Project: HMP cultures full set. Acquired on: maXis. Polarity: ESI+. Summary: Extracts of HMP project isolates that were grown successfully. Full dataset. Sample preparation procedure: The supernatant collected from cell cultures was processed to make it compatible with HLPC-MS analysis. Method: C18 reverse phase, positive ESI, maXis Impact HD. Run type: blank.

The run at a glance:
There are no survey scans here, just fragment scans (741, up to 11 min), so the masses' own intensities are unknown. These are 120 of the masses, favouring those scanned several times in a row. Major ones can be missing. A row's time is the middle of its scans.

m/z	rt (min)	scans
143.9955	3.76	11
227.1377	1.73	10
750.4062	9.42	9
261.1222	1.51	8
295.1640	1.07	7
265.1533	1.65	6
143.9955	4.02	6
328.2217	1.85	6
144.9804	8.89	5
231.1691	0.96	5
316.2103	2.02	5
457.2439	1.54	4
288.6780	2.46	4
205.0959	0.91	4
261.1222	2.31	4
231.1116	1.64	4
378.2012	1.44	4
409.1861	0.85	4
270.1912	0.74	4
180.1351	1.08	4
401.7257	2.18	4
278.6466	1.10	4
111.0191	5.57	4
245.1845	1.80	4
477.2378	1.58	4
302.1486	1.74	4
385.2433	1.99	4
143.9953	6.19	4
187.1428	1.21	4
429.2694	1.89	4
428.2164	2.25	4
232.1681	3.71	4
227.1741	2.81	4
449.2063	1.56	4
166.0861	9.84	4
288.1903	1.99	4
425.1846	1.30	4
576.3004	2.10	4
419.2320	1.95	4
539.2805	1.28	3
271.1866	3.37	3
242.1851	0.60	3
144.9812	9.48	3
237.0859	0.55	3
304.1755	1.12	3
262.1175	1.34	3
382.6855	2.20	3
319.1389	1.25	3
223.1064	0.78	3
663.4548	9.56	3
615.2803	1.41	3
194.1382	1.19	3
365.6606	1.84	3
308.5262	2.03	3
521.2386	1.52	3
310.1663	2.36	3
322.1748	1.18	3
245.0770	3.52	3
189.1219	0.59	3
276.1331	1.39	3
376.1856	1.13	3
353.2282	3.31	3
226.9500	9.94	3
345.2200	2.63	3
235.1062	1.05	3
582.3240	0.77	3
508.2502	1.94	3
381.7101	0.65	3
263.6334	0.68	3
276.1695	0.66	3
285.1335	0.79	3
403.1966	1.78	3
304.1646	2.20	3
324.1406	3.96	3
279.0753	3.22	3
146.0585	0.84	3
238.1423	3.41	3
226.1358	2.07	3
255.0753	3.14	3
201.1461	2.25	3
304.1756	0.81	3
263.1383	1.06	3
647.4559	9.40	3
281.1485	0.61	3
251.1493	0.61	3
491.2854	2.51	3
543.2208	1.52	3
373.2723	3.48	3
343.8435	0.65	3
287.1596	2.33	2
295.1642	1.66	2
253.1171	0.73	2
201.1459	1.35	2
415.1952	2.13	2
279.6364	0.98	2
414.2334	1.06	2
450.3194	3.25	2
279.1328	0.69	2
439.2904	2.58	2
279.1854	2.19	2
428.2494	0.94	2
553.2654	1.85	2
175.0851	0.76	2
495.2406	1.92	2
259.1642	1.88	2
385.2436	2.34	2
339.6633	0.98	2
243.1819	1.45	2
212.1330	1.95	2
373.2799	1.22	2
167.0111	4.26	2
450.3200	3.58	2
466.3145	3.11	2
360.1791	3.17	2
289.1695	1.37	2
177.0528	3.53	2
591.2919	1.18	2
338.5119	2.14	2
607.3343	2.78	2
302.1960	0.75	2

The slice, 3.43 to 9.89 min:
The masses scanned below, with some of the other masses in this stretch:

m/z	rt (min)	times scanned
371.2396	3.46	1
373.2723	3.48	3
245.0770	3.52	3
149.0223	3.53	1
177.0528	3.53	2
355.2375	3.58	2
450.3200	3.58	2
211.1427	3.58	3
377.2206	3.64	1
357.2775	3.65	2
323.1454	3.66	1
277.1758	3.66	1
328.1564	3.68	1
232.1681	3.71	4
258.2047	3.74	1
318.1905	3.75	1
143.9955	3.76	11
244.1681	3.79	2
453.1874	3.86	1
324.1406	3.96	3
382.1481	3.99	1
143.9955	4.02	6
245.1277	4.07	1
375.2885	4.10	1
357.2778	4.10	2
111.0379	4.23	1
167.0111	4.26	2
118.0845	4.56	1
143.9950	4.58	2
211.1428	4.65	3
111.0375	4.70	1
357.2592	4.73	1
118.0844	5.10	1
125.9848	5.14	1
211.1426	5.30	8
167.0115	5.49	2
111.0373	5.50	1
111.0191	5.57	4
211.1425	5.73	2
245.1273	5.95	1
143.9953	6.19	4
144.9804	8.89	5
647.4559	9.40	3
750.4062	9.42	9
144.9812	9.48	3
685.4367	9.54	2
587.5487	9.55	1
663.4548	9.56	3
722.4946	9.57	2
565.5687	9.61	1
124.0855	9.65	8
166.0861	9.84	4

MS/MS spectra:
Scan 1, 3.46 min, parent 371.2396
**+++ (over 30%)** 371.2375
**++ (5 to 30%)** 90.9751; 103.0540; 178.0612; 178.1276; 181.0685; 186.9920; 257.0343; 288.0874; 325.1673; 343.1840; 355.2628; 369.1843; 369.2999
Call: Fragments with one fitting formula: 103.0540 C8H7+.

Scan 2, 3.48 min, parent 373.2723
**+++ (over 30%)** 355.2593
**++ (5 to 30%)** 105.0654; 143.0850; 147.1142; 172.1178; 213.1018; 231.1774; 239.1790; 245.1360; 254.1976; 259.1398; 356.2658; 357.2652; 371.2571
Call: Composition C24H37O3+; not identified further. Estimated probability 0.98. Class: Steroids and steroid derivatives.
Chance of each structure for C24H40O5 [M+H-2H2O]+: 0.26 cholic acid, CC(CCC(=O)O)C1CCC2C3C(O)CC4CC(O)CCC4(C)C3CC(O)C12C | 0.74 none of these
Annotated peaks: 356.2658: C24H36O2+• | 355.2593: C24H35O2+ loss of H2O | 239.1790: C18H23+ loss of C6H14O3 | 147.1142: C11H15+ | 143.0850: C11H11+

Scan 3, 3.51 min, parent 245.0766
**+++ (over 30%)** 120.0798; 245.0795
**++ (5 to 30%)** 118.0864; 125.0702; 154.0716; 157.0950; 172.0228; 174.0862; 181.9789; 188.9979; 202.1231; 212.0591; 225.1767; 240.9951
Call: Not annotated.

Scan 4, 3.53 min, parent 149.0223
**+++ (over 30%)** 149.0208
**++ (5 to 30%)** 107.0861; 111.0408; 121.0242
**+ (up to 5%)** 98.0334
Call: Best ion formula, uncertain: C8H5O3+. A better scan would help confirm this.

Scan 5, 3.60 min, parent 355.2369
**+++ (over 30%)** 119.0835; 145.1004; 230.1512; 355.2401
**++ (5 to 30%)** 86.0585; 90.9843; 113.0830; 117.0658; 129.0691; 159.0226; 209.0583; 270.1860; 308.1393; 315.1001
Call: Best ion formula, uncertain: C22H31N2O2+. A better scan would help confirm this. Estimated probability 0.75.
Annotated peaks: 230.1512: C15H20NO+ loss of C7H11NO | 145.1004: C11H13+ | 129.0691: C10H9+ | 119.0835: C9H11+ | 117.0658: C4H9N2O2+ | 86.0585: C4H8NO+

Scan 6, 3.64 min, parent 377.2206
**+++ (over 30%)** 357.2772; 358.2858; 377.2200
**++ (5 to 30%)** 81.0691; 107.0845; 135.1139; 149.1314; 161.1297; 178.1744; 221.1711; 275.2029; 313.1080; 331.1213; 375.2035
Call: Fragments with one fitting formula: 149.1314 C11H17+, 107.0845 C8H11+, 81.0691 C6H9+.

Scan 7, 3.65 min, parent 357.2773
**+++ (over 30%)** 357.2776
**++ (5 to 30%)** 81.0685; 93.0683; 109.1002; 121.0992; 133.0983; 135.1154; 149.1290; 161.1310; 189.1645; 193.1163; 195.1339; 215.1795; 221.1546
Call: Composition C24H37O2+; not identified further.

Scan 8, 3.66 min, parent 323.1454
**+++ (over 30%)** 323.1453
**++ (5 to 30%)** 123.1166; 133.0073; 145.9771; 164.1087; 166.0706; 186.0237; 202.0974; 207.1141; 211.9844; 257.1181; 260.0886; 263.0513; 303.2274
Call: Best ion formula, uncertain: C15H24NaO6+. Another ion of the same compound would help confirm this.

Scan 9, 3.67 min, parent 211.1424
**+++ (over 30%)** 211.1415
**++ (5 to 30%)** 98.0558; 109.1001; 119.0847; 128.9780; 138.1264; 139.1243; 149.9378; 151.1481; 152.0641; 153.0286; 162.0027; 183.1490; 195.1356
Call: Composition C11H19N2O2+; not identified further. A better scan would help confirm this.

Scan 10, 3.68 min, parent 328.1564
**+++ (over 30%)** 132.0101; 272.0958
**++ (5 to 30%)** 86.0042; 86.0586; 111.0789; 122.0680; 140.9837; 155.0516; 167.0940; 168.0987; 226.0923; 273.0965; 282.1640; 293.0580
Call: Fragments with one fitting formula: 86.0586 C4H8NO+.

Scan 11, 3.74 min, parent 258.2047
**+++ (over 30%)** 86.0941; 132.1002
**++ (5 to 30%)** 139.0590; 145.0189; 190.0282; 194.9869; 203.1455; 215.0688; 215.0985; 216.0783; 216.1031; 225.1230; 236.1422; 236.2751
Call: Composition C14H28NO3+; not identified further. A better scan would help confirm this. Some main peaks are unassigned, so the spectrum may be mixed.

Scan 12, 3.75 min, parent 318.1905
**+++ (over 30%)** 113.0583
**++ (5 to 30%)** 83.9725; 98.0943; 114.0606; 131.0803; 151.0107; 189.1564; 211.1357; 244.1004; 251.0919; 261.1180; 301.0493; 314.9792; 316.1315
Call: Ion C15H28NO6+, likely [M+H]+ of C15H27NO6; structure open. A better scan would help confirm this. Estimated probability 0.74.
Annotated peaks: 113.0583: C6H9O2+ | 98.0943: C6H12N+

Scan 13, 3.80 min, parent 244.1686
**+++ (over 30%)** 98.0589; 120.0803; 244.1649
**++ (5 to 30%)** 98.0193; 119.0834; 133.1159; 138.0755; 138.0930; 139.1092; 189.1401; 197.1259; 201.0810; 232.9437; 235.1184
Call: Candidate ion formulas, none certain: C16H22NO+ 0.45.

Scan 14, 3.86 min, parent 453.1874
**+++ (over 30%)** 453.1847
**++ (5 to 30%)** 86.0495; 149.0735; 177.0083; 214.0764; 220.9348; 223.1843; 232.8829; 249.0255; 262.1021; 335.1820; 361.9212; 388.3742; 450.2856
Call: Best ion formula, uncertain: C24H30NaO7+. Another ion of the same compound would help confirm this.

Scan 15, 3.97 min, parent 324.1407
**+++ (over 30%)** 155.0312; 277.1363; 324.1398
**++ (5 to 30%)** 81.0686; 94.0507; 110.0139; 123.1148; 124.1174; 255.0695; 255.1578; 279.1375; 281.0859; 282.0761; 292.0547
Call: Ion C14H23NNaO6+, likely [M+Na]+ of C14H23NO6; structure open. Estimated probability 0.90. Class: Fatty Acyls. A better scan would help confirm this.
Annotated peaks: 324.1398: precursor | 255.1578: C14H23O4+ loss of NNaO2 | 123.1148: C9H15+ | 81.0686: C6H9+

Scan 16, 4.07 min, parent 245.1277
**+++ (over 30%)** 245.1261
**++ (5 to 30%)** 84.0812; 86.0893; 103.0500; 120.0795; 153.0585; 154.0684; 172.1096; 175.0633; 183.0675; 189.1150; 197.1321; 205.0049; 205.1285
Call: [M+H]+ of C14H16N2O2; a weak lead is cyclo(L-Phe-D-Pro), O=C1NC(Cc2ccccc2)C(=O)N2CCCC12 or something close to it.

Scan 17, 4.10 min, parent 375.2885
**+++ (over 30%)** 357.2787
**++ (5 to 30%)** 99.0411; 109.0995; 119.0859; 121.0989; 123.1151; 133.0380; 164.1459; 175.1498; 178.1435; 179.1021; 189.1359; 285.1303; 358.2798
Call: Composition C24H39O3+; not identified further. Some main peaks are unassigned, so the spectrum may be mixed.

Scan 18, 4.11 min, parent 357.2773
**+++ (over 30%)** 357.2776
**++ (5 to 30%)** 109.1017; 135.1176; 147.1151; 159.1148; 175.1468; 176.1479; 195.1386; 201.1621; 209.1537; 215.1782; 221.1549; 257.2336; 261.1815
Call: Best ion formula, uncertain: C24H37O2+.

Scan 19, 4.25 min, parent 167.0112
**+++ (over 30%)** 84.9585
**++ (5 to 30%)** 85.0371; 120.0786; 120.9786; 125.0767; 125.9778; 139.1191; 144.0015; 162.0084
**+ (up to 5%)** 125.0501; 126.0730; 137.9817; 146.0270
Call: Likely inorganic or metal-containing ion. Estimated probability 0.80.

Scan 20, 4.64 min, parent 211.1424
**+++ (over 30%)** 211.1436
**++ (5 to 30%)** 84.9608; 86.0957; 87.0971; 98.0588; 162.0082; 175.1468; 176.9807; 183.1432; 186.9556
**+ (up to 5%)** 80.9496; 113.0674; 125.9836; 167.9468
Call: Composition C11H19N2O2+; not identified further. A better scan would help confirm this.

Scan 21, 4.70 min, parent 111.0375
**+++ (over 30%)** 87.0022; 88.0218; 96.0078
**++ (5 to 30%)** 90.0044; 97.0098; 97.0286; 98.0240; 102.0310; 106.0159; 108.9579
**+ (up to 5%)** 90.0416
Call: No confident match or formula.

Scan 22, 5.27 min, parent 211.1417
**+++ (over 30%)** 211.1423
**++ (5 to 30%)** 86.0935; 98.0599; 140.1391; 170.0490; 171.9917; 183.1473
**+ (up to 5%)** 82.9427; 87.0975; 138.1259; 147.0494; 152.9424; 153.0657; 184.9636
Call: Fragments with one fitting formula: 138.1259 C9H16N+.

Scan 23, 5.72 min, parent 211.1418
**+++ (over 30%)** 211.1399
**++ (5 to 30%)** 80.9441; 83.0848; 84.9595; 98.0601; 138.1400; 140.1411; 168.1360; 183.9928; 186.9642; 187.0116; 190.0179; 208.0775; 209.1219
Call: Fragments with one fitting formula: 140.1411 C9H18N+, 83.0848 C6H11+.

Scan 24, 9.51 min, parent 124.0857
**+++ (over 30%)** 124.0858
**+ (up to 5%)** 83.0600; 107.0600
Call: Composition C6H10N3+; not identified further. Estimated probability 0.99. Class: Diazines.
Annotated peaks: 124.0858: precursor | 107.0600: C6H7N2+ loss of NH3 | 83.0600: C4H7N2+ loss of C2H3N

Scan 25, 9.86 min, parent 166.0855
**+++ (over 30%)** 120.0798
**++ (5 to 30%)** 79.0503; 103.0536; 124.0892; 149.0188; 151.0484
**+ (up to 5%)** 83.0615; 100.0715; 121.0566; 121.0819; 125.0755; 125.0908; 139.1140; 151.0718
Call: Ion C9H12NO2+, likely [M+H]+ of C9H11NO2; structure open. Estimated probability 0.92.
Chance of each structure for C9H11NO2 [M+H]+: 0.23 Phenylalanine, NC(Cc1ccccc1)C(=O)O | 0.03 Atrolactamide, CC(O)(C(N)=O)c1ccccc1 | 0.74 none of these
Annotated peaks: 103.0536: C8H7+ loss of CH5NO2

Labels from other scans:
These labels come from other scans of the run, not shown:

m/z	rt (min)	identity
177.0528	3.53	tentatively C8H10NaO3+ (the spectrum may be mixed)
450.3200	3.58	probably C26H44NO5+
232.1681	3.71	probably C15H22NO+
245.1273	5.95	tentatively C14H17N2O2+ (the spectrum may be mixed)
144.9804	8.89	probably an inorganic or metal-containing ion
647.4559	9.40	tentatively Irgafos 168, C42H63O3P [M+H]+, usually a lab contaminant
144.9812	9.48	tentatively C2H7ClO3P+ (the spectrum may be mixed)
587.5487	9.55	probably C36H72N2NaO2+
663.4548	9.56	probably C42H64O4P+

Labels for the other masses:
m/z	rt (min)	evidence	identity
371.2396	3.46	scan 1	unknown
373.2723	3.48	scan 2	C24H37O3+
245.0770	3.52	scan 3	unknown
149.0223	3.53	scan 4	tentatively C8H5O3+
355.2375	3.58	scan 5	tentatively C22H31N2O2+
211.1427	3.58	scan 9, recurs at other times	probably C11H19N2O2+ (perhaps background, or a peak's tail)
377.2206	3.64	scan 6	unknown
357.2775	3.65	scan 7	probably C24H37O2+
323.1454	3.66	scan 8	tentatively C15H24NaO6+
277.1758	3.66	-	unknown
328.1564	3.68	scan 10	unknown
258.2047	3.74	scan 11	probably C14H28NO3+ (the spectrum may be mixed)
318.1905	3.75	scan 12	probably C15H27NO6 [M+H]+
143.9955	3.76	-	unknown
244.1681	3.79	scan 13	unknown
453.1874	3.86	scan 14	tentatively C24H30NaO7+
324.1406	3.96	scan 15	probably C14H23NO6 [M+Na]+
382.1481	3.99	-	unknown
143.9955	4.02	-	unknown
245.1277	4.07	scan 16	tentatively cyclo(L-Phe-D-Pro) or an isomer, C14H16N2O2 [M+H]+
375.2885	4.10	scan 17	probably C24H39O3+ (the spectrum may be mixed)
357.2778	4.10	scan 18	tentatively C24H37O2+
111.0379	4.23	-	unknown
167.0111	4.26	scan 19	probably an inorganic or metal-containing ion
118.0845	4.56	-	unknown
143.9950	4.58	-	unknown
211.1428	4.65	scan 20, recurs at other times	probably C11H19N2O2+ (perhaps background, or a peak's tail)
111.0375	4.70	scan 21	unknown
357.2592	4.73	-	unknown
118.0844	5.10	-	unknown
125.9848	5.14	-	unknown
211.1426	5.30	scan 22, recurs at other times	unknown (perhaps background, or a peak's tail)
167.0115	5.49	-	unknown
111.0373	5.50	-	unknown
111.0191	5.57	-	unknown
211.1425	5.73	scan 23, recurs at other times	unknown (perhaps background, or a peak's tail)
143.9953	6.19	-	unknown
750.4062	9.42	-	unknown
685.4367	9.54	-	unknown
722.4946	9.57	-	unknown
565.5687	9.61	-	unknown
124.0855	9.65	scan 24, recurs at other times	C6H10N3+ (perhaps background, or a peak's tail)
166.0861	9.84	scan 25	probably C9H11NO2 [M+H]+